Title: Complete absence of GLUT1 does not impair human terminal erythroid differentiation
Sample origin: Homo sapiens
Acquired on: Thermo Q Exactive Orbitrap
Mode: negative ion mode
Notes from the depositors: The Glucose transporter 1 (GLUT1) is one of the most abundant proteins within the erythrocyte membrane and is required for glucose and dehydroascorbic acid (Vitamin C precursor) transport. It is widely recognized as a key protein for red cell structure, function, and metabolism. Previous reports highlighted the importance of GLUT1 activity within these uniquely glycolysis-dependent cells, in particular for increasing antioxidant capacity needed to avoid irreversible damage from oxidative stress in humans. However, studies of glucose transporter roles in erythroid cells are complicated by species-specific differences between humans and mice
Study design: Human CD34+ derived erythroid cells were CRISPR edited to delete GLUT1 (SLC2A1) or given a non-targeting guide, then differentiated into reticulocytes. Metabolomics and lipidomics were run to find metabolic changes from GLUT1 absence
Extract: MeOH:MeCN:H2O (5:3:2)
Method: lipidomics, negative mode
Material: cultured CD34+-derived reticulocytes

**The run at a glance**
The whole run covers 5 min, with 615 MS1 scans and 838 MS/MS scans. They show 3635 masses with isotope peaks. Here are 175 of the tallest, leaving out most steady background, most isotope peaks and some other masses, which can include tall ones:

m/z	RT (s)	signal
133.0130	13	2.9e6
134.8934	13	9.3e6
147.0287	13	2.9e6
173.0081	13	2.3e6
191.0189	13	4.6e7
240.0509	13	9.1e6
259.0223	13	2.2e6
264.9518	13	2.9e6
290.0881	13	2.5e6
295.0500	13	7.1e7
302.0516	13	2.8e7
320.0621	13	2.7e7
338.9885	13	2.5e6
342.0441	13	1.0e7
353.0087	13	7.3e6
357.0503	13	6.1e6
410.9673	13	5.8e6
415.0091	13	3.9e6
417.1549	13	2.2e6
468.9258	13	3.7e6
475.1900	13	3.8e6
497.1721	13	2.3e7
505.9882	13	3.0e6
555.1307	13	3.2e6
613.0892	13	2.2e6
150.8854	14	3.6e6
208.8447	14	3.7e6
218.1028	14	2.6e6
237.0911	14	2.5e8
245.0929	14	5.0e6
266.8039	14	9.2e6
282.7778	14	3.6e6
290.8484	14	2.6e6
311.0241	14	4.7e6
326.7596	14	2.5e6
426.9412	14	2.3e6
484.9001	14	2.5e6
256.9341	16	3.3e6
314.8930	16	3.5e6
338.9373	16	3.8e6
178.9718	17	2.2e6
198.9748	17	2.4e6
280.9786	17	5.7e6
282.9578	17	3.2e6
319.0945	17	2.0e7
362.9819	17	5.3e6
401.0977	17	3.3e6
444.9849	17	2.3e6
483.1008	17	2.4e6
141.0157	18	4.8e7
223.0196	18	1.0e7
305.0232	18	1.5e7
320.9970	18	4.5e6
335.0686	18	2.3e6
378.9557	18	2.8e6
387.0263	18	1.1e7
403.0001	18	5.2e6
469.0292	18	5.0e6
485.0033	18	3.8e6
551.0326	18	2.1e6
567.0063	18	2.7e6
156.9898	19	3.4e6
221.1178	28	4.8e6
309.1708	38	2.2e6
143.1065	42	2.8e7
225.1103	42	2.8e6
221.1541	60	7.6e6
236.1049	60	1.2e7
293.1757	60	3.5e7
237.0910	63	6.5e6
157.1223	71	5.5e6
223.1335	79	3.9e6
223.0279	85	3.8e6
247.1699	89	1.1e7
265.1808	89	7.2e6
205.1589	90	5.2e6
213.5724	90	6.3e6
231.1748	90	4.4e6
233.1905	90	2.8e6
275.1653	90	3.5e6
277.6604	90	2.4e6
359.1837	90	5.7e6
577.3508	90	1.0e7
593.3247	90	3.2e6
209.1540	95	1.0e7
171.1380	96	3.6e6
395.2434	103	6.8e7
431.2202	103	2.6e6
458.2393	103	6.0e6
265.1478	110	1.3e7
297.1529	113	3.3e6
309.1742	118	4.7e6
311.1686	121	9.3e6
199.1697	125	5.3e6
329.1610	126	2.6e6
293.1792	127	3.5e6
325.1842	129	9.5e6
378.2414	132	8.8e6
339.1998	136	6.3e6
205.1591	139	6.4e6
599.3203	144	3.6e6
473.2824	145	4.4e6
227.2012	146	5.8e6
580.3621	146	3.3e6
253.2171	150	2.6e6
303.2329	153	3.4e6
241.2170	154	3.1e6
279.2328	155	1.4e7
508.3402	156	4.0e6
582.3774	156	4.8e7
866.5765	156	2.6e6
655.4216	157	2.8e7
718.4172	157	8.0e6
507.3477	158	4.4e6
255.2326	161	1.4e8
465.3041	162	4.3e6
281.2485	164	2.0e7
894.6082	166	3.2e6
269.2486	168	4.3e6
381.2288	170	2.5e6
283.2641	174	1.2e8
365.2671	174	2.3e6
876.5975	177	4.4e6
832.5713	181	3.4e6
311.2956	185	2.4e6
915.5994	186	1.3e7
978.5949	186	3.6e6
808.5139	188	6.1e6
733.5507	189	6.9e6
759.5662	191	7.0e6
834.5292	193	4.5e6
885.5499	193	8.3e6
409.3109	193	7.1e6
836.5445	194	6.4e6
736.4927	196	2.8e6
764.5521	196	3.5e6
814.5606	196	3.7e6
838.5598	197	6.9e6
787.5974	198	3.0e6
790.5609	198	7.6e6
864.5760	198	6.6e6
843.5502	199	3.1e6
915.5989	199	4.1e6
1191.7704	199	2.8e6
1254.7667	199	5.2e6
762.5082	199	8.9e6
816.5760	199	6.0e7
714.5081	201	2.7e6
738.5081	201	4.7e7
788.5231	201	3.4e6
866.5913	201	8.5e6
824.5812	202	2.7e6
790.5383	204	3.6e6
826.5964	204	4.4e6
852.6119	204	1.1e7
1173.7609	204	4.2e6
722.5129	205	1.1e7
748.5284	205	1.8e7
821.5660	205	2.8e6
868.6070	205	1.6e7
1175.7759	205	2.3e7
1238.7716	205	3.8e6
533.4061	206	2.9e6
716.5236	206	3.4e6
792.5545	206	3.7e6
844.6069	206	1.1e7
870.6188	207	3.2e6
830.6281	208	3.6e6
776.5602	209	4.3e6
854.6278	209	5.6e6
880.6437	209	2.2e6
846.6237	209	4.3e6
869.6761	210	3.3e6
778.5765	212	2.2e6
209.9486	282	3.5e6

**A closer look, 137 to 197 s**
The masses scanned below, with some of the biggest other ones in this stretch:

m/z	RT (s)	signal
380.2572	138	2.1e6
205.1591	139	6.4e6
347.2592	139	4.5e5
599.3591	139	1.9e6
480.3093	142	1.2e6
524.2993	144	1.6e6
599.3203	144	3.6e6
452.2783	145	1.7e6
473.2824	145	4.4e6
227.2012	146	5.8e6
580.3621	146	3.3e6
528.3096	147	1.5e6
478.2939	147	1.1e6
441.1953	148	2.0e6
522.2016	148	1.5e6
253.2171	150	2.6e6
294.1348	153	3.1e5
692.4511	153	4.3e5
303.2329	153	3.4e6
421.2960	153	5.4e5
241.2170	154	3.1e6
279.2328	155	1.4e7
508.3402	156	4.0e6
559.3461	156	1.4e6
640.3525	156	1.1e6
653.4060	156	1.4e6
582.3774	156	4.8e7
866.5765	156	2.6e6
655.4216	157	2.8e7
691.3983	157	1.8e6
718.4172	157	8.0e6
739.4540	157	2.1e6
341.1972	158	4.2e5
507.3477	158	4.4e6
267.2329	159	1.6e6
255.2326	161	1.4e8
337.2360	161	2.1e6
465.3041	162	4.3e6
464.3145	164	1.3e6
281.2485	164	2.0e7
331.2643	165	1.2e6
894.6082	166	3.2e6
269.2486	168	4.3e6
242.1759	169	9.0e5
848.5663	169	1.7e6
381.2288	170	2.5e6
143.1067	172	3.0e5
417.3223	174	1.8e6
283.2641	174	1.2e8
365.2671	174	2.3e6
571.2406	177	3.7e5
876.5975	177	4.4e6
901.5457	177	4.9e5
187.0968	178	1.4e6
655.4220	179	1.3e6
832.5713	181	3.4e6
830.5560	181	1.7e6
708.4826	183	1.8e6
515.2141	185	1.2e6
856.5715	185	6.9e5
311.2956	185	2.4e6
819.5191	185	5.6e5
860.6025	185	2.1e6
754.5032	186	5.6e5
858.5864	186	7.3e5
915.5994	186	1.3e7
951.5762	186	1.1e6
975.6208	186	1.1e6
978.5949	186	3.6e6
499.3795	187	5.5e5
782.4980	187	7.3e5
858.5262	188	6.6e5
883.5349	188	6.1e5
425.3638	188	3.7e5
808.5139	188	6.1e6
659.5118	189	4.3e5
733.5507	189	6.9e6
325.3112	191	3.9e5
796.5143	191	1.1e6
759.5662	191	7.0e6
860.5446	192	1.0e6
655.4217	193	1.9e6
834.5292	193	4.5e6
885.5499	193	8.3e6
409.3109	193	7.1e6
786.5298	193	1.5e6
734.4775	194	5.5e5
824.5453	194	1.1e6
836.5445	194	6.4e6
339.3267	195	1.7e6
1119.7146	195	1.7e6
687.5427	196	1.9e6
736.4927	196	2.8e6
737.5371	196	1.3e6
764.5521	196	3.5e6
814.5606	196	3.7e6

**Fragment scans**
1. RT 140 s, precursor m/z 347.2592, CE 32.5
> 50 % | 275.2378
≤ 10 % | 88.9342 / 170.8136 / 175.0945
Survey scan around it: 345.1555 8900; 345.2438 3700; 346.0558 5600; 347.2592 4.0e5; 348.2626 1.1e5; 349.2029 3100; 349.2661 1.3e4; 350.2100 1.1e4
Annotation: Composition C22H35O3-; not identified further.
Fragment ions:
  275.2378 C19H31O- (C3H4O2 lost)

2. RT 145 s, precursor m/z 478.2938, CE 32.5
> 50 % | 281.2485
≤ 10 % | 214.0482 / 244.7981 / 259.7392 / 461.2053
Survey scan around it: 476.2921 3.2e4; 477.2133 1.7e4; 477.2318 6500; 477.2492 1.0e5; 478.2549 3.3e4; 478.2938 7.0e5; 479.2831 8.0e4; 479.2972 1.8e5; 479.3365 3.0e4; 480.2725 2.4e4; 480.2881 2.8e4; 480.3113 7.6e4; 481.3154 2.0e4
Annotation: Level 3: LPE 18:1 | C23H46NO7P | [M-H]-.

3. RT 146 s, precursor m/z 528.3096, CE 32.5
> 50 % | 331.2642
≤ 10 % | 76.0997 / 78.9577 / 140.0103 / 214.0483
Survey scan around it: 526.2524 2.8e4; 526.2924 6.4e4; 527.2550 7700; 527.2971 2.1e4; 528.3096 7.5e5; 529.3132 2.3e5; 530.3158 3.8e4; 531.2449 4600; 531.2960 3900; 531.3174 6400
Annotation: Level 3: LPE 22:4 | C27H48NO7P | [M-H]-.
Fragment ions:
  140.0103 C2H7NO4P-
  214.0483 C5H13NO6P-

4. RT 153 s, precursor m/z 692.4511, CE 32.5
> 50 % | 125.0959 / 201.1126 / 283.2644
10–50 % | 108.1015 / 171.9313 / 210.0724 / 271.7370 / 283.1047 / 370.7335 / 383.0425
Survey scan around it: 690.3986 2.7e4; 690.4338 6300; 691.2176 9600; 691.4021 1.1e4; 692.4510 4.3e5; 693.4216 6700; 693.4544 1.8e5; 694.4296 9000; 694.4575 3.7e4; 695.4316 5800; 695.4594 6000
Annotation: C35H67NO10P-; most likely C35H68NO10P as [M-H]-. No structure assigned.

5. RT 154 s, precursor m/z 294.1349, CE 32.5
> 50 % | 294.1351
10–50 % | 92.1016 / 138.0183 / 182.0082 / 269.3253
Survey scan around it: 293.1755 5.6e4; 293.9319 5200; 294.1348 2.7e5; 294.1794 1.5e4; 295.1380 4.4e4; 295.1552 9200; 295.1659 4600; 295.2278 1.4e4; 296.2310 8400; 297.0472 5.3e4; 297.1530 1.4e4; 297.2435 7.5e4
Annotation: C15H20NO5-; most likely C15H21NO5 as [M-H]-. No structure assigned. Class: Benzene and substituted derivatives.
Possible structures for C15H21NO5 [M-H]- (probability):
  CCCCCCCCOC(=O)c1cc([N+](=O)[O-])ccc1O (in silico), p=0.13
  CCCCCCC(C)OC(=O)c1cc([N+](=O)[O-])ccc1O (in silico), p=0.05
  not listed, p=0.82
Fragment ions:
  138.0183 C6H4NO3-
  182.0082 C7H4NO5-
  294.1351 precursor

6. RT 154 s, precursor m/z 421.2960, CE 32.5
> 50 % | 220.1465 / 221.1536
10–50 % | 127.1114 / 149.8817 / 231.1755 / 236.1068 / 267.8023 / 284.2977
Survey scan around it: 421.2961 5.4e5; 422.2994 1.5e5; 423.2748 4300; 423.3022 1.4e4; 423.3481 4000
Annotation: Composition C25H41O5-; not identified further.
Fragment ions:
  127.1114 C8H15O-
  220.1465 C14H20O2-•
  221.1536 C14H21O2-

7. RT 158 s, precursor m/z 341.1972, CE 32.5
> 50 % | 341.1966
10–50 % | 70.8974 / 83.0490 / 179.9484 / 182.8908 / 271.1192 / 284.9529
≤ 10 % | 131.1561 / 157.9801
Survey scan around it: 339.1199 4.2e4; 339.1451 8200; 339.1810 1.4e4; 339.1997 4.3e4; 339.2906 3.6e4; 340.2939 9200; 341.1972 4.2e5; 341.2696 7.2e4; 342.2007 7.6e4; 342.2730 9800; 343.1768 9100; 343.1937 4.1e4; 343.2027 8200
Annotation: Formula candidates: C19H25N4O2-, score 0.10.

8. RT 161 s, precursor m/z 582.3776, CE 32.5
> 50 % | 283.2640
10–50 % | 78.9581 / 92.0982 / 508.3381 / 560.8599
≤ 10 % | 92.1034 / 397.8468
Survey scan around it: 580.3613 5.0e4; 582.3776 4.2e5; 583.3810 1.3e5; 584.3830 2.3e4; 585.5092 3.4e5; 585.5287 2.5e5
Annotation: Composition C28H57NO9P-; not identified further. Class: Glycerophospholipids.
Fragment ions:
  78.9581 O3P-
  283.2640 C18H35O2-
  508.3381 C25H51NO7P- (C3H6O2 lost)

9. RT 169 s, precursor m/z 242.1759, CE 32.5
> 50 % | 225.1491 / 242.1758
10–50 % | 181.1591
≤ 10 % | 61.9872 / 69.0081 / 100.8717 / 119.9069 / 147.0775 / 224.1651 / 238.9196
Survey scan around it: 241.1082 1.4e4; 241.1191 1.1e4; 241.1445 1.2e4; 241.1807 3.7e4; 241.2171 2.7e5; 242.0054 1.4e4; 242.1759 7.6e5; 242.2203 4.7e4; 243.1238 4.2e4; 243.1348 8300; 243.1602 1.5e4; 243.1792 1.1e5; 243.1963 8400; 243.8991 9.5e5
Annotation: C13H24NO3-; most likely C13H25NO3 as [M-H]-. No structure assigned. Class: Fatty Acyls.
Possible structures for C13H25NO3 [M-H]- (probability):
  13-amino-13-oxotridecanoic acid, NC(=O)CCCCCCCCCCCC(=O)O (in silico), p=0.17
  not listed, p=0.83
Fragment ions:
  181.1591 C12H21O- (CH3NO2 lost)
  224.1651 C13H22NO2- (H2O lost)
  225.1491 C13H21O3- (NH3 lost)
  242.1758 precursor

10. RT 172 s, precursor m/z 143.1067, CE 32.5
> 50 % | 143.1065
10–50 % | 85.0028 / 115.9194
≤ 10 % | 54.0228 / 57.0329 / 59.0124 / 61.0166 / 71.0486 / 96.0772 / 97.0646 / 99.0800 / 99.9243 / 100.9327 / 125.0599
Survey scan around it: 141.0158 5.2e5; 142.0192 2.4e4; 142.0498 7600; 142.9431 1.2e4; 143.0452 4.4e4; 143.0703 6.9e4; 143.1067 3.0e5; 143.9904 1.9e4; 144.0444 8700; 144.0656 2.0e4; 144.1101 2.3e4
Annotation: Mass differences fit C2H6O to 97.0646.

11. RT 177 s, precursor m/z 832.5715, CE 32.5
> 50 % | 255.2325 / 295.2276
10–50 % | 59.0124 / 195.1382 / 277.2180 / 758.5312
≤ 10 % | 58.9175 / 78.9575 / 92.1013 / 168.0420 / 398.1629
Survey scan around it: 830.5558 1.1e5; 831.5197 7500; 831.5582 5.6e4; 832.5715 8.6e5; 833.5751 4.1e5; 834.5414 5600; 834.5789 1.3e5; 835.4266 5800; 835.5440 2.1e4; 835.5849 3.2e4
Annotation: Tentative: PC 34:2;O (C42H80NO9P, [M+CH3COO]-). (phosphatidylcholine).
Fragment ions:
  168.0420 C4H11NO4P-
  195.1382 C12H19O2-
  255.2325 C16H31O2-
  295.2276 C18H31O3-
  758.5312 C41H77NO9P- (C3H6O2 lost)

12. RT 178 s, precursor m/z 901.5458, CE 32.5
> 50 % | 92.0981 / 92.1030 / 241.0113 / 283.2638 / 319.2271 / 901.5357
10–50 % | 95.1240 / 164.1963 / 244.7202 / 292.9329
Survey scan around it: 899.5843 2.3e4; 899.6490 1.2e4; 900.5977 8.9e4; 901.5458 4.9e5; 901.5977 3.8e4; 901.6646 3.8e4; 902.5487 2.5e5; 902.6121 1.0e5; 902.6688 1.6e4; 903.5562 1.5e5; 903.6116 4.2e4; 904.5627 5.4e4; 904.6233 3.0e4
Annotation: A weak lead: PI 38:4;O, C47H83O14P, [M-H]-.
Fragment ions:
  241.0113 C6H10O8P-
  283.2638 C18H35O2-
  319.2271 C20H31O3-
  901.5357 precursor

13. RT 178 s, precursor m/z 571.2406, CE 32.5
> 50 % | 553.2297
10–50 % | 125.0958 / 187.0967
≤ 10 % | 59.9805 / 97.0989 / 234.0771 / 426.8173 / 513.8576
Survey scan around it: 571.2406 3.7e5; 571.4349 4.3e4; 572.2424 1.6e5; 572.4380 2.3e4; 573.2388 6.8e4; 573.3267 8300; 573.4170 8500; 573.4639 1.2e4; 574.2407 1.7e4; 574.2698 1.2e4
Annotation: Formula candidates: C28H35N4O9-, score 0.40.

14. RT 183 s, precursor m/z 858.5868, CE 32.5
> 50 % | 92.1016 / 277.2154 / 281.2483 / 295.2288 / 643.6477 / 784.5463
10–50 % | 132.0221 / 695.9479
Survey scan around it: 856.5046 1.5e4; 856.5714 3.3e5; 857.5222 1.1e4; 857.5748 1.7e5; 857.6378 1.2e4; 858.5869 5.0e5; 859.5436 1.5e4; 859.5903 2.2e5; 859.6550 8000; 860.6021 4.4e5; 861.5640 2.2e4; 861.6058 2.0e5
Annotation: Ion formula probably C46H85NO11P-. Class: Glycerophospholipids.
Fragment ions:
  277.2154 C18H29O2-
  281.2483 C18H33O2-
  295.2288 C21H29N-•
  784.5463 C43H79NO9P- (C3H6O2 lost)

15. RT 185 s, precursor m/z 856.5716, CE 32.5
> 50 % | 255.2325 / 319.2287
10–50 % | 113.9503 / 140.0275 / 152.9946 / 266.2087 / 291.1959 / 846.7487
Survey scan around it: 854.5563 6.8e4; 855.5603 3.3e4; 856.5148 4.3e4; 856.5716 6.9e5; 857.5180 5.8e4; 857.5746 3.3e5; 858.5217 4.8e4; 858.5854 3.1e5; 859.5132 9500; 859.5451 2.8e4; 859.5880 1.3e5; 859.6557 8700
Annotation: Ion formula probably C46H83NO11P-.
Fragment ions:
  152.9946 C3H6O5P-
  255.2325 C16H31O2-
  291.1959 C18H27O3-
  319.2287 C23H29N-•

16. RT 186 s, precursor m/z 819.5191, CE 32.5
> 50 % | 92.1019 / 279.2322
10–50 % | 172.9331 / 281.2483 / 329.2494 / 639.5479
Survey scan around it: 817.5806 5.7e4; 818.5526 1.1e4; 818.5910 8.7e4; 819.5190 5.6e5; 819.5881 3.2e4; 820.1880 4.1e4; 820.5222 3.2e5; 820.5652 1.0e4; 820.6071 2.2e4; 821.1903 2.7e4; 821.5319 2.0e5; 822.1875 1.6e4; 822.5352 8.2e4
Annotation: Ion formula probably C46H76O10P-.

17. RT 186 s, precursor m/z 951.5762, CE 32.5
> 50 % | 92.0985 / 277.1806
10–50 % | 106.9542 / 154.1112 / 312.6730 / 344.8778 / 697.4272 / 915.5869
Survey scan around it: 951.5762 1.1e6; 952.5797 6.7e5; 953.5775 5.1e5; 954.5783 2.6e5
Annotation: Ion formula probably C56H84ClO10-. This ion alone may not settle the call. Much of the strong signal is not assigned to this ion.

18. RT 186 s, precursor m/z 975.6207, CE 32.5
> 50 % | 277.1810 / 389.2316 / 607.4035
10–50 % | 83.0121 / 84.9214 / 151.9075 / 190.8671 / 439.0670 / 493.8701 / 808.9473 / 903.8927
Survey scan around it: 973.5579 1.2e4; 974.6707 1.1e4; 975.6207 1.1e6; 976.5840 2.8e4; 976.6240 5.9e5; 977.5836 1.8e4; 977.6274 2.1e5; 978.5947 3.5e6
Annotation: Comes out with scan 17, and the two masses fit one molecule, C56H84O10, as [M+Cl]- there and [M+CH3COO]- here. So this ion is probably C58H87O12-.

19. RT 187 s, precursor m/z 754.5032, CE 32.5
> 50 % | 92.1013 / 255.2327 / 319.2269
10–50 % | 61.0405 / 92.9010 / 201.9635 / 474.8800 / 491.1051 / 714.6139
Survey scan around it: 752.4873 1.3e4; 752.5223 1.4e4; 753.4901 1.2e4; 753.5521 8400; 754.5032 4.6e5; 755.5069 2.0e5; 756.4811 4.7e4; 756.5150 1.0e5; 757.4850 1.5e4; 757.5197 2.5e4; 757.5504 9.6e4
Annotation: Ion formula probably C41H73NO9P-. Much of the strong signal is not assigned to this ion.

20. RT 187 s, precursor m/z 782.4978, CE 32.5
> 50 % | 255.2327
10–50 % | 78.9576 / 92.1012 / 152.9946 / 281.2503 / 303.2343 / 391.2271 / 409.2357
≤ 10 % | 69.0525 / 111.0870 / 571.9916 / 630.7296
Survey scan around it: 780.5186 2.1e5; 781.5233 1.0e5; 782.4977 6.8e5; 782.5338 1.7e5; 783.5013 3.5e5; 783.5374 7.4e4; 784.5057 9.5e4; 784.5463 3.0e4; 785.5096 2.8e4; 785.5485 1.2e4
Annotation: Probably PE 36:5, C41H72NO8P, as [M+HCOO]-. This ion alone may not settle the call.
Fragment ions:
  152.9946 C3H6O5P-
  255.2327 C16H31O2-
  391.2271 C26H31O3-

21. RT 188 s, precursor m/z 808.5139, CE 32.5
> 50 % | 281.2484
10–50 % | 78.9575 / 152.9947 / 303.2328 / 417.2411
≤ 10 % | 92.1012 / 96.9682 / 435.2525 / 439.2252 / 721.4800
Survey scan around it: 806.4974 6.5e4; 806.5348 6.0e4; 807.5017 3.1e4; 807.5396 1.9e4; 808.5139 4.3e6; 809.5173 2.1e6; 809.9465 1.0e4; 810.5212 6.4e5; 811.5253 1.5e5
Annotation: C44H75NO10P-; most likely C44H76NO10P as [M-H]-. No structure assigned. Class: Glycerophospholipids.
Fragment ions:
  152.9947 C3H6O5P-
  281.2484 C18H33O2-
  417.2411 C28H33O3-
  435.2525 C28H35O4-

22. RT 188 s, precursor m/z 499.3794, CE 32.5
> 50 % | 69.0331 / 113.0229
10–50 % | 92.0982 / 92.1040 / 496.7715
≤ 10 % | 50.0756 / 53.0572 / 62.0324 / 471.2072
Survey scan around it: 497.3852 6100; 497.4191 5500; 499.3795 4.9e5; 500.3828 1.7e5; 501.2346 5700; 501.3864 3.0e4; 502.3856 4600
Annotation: Composition C32H51O4-; not identified further.

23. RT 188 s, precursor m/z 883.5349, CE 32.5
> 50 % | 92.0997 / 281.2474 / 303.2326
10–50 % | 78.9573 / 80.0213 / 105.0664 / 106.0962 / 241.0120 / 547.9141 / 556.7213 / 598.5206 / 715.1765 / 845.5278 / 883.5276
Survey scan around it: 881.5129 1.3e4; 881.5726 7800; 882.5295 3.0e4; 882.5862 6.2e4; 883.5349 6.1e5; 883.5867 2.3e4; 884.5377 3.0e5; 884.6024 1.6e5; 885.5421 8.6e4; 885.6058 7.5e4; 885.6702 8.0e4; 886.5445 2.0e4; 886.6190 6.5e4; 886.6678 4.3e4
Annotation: The fragments point to phosphatidylinositol: PI 18:1_20:4, C47H81O13P, [M-H]-.
Fragment ions:
  281.2474 C18H33O2-
  303.2326 C20H31O2-
  883.5276 precursor

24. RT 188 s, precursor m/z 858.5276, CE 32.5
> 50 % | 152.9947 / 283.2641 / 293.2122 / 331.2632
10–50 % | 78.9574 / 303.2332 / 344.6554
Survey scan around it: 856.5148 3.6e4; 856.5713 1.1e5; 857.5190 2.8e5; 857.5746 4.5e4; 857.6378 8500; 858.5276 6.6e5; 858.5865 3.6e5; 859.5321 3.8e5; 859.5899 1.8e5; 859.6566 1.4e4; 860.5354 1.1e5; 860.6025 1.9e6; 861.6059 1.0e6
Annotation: C48H77NO10P-; most likely C48H78NO10P as [M-H]-. No structure assigned. Class: Glycerophospholipids.
Fragment ions:
  152.9947 C3H6O5P-
  331.2632 C22H35O2-

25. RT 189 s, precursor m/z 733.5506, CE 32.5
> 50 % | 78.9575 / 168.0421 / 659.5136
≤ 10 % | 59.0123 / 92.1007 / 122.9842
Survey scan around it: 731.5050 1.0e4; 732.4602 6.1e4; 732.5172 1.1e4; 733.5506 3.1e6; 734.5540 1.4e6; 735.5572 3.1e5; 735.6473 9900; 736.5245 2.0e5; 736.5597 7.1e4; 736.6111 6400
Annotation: Composition C39H78N2O8P-; not identified further.

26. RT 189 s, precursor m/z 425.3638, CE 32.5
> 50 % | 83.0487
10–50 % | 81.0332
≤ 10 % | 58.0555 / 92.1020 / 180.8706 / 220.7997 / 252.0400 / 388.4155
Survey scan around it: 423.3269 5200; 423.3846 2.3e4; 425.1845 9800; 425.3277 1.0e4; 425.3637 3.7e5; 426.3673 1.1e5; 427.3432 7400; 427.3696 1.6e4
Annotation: Ion formula probably C26H49O4-. This scan alone may not settle the call. Much of the strong signal is not assigned to this ion.

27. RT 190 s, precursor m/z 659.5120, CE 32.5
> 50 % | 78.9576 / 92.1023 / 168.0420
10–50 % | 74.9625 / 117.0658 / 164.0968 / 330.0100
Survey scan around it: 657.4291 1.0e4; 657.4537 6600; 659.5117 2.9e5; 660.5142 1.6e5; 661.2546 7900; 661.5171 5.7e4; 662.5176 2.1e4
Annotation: Ion formula probably C36H72N2O6P-. Much of the strong signal is not assigned to this ion.

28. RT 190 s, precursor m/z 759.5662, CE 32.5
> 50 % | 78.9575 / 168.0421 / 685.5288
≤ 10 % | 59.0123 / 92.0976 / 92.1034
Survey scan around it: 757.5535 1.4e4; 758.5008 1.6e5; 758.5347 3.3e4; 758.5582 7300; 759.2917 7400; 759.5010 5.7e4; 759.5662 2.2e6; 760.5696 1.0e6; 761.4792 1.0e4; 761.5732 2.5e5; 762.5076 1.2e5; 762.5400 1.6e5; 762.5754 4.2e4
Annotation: Composition C41H80N2O8P-; not identified further.

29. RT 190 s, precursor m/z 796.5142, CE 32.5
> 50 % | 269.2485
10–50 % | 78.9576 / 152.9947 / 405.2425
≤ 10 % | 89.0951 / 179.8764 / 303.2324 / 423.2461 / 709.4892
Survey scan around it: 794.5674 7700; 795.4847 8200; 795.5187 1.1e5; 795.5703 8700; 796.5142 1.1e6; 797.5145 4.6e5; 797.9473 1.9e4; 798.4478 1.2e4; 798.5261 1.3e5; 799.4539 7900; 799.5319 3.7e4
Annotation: C43H75NO10P-; most likely C43H76NO10P as [M-H]-. No structure assigned. Class: Glycerophospholipids.
Fragment ions:
  152.9947 C3H6O5P-
  269.2485 C17H33O2-
  303.2324 C20H31O2-
  405.2425 C27H33O3-

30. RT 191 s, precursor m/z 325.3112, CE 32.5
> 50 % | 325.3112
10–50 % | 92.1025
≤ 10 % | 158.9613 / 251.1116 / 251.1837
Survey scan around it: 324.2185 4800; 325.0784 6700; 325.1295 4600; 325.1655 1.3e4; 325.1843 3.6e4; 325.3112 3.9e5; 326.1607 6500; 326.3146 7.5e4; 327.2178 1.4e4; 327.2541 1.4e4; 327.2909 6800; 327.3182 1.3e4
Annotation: Ion formula probably C21H41O2-.

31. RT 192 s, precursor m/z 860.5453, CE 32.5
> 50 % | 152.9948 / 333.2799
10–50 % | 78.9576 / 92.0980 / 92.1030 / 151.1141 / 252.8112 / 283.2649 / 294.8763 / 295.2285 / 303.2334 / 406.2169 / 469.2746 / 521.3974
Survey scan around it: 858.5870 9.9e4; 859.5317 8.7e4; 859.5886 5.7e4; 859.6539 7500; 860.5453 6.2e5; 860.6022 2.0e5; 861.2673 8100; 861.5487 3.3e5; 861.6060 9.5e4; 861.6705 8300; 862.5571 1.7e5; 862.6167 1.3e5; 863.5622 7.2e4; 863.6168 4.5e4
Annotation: C48H79NO10P-; most likely C48H80NO10P as [M-H]-. No structure assigned. Class: Glycerophospholipids.
Fragment ions:
  152.9948 C3H6O5P-
  295.2285 C21H29N-•
  406.2169 C29H28NO-
  521.3974 C35H53O3-

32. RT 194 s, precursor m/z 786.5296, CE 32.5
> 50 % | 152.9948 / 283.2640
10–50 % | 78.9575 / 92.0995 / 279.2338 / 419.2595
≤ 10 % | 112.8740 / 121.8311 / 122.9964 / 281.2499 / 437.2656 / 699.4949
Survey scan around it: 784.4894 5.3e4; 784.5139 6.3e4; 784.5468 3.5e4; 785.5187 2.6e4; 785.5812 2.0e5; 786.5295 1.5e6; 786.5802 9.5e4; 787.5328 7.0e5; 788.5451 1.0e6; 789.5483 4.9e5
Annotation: C42H77NO10P-; most likely C42H78NO10P as [M-H]-. No structure assigned. Class: Glycerophospholipids.
Fragment ions:
  152.9948 C3H6O5P-
  283.2640 C18H35O2-
  419.2595 C31H33N-•
  437.2656 C21H42O7P-
  699.4949 C39H72O8P- (C3H5NO2 lost)

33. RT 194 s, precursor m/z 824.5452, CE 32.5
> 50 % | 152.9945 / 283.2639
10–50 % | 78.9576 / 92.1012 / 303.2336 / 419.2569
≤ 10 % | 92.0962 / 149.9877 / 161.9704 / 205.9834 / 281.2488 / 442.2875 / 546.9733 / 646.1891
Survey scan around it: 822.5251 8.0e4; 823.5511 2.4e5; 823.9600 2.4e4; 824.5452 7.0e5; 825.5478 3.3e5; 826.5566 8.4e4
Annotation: [M-H]- of PS 39:4, C45H80NO10P.
Fragment ions:
  152.9945 C3H6O5P-
  283.2639 C18H35O2-
  419.2569 C28H35O3-

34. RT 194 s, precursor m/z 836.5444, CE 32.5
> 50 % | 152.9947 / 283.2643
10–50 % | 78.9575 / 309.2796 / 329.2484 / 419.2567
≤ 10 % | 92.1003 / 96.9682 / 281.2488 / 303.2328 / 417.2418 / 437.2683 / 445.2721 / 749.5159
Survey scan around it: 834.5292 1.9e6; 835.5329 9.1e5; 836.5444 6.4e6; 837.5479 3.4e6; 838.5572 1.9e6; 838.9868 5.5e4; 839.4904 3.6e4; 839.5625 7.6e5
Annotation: Composition C46H79NO10P-; not identified further.

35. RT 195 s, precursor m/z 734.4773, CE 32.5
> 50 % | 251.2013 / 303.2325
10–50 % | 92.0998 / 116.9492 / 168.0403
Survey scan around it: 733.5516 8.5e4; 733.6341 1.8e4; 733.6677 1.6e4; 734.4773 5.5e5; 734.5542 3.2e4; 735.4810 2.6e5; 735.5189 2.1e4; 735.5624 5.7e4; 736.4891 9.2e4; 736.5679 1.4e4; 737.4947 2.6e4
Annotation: A weak lead: PE 36:6, C41H70NO8P, [M-H]-.
Fragment ions:
  251.2013 C16H27O2-
  303.2325 C20H31O2-

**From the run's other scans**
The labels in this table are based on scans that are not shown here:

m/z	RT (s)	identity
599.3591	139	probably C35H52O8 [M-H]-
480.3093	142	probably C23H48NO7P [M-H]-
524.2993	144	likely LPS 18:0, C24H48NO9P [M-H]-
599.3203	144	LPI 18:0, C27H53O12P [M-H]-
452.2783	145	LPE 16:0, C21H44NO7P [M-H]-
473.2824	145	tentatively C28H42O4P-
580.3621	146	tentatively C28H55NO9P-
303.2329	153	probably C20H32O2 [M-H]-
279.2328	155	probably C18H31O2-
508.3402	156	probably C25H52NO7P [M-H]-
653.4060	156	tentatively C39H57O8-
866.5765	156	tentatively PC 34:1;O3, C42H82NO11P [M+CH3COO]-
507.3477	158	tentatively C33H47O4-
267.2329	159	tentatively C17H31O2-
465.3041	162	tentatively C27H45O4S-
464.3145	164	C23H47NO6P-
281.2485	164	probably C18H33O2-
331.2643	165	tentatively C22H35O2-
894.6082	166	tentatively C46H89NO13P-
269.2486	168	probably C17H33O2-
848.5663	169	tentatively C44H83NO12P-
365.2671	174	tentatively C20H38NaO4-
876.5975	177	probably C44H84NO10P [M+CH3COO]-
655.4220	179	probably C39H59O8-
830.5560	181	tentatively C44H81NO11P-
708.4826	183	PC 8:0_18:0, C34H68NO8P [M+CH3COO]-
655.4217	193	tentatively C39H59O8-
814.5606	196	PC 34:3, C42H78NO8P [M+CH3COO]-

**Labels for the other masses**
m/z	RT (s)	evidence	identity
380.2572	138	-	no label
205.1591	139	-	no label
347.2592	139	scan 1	C22H35O3-
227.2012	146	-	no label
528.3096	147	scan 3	LPE 22:4, C27H48NO7P [M-H]-
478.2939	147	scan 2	LPE 18:1, C23H46NO7P [M-H]-
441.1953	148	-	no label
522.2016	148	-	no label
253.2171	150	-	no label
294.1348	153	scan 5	probably C15H21NO5 [M-H]-
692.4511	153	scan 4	probably C35H68NO10P [M-H]-
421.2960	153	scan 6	C25H41O5-
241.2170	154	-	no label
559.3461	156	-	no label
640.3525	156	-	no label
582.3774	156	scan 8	C28H57NO9P-
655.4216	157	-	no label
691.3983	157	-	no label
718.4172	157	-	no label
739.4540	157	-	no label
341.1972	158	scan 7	no label
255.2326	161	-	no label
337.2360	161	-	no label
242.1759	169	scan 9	probably C13H25NO3 [M-H]-
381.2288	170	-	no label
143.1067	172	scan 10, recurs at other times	no label (perhaps background, or a peak's tail)
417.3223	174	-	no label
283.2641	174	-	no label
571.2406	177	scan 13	no label
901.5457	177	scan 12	tentatively PI 38:4;O, C47H83O14P [M-H]-
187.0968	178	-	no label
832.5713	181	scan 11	tentatively PC 34:2;O or an isomer, C42H80NO9P [M+CH3COO]-
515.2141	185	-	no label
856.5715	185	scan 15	tentatively C46H83NO11P-
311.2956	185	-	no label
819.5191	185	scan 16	tentatively C46H76O10P-
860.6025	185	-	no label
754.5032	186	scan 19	tentatively C41H73NO9P- (the spectrum may be mixed)
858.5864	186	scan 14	tentatively C46H85NO11P-
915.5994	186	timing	probably [M-H]- of the molecule that gives 951.5762 (tentatively C56H84O10)
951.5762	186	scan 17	tentatively C56H84ClO10- (the spectrum may be mixed), which with 915.5994, 975.6208 and 978.5949 fits [M+Cl]- of C56H84O10
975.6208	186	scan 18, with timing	probably [M+CH3COO]- of the molecule that gives 951.5762 (tentatively C56H84O10)
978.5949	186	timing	probably [M+NO3]- of the molecule that gives 951.5762 (tentatively C56H84O10)
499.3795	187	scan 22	probably C32H51O4-
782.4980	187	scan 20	likely PE 36:5, C41H72NO8P [M+HCOO]-
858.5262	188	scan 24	probably C48H78NO10P [M-H]-
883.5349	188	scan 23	PI 18:1_20:4, C47H81O13P [M-H]-
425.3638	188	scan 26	tentatively C26H49O4- (the spectrum may be mixed)
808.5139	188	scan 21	probably C44H76NO10P [M-H]-
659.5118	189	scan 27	tentatively C36H72N2O6P- (the spectrum may be mixed)
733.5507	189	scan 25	probably C39H78N2O8P-
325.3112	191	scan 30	tentatively C21H41O2-
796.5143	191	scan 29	probably C43H76NO10P [M-H]-
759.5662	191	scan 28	probably C41H80N2O8P-
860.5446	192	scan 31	probably C48H80NO10P [M-H]-
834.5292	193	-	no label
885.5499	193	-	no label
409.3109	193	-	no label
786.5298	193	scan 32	probably C42H78NO10P [M-H]-
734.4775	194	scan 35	tentatively PE 36:6, C41H70NO8P [M-H]-
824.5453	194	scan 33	PS 39:4, C45H80NO10P [M-H]-
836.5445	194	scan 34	probably C46H79NO10P-
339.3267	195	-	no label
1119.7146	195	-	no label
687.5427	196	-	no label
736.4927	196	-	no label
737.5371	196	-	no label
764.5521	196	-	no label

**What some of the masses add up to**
- At 186 s, 4 masses probably come from one molecule, C56H84O10: 951.5762 [M+Cl]-, 915.5994 [M-H]-, 975.6208 [M+CH3COO]- and 978.5949 [M+NO3]-.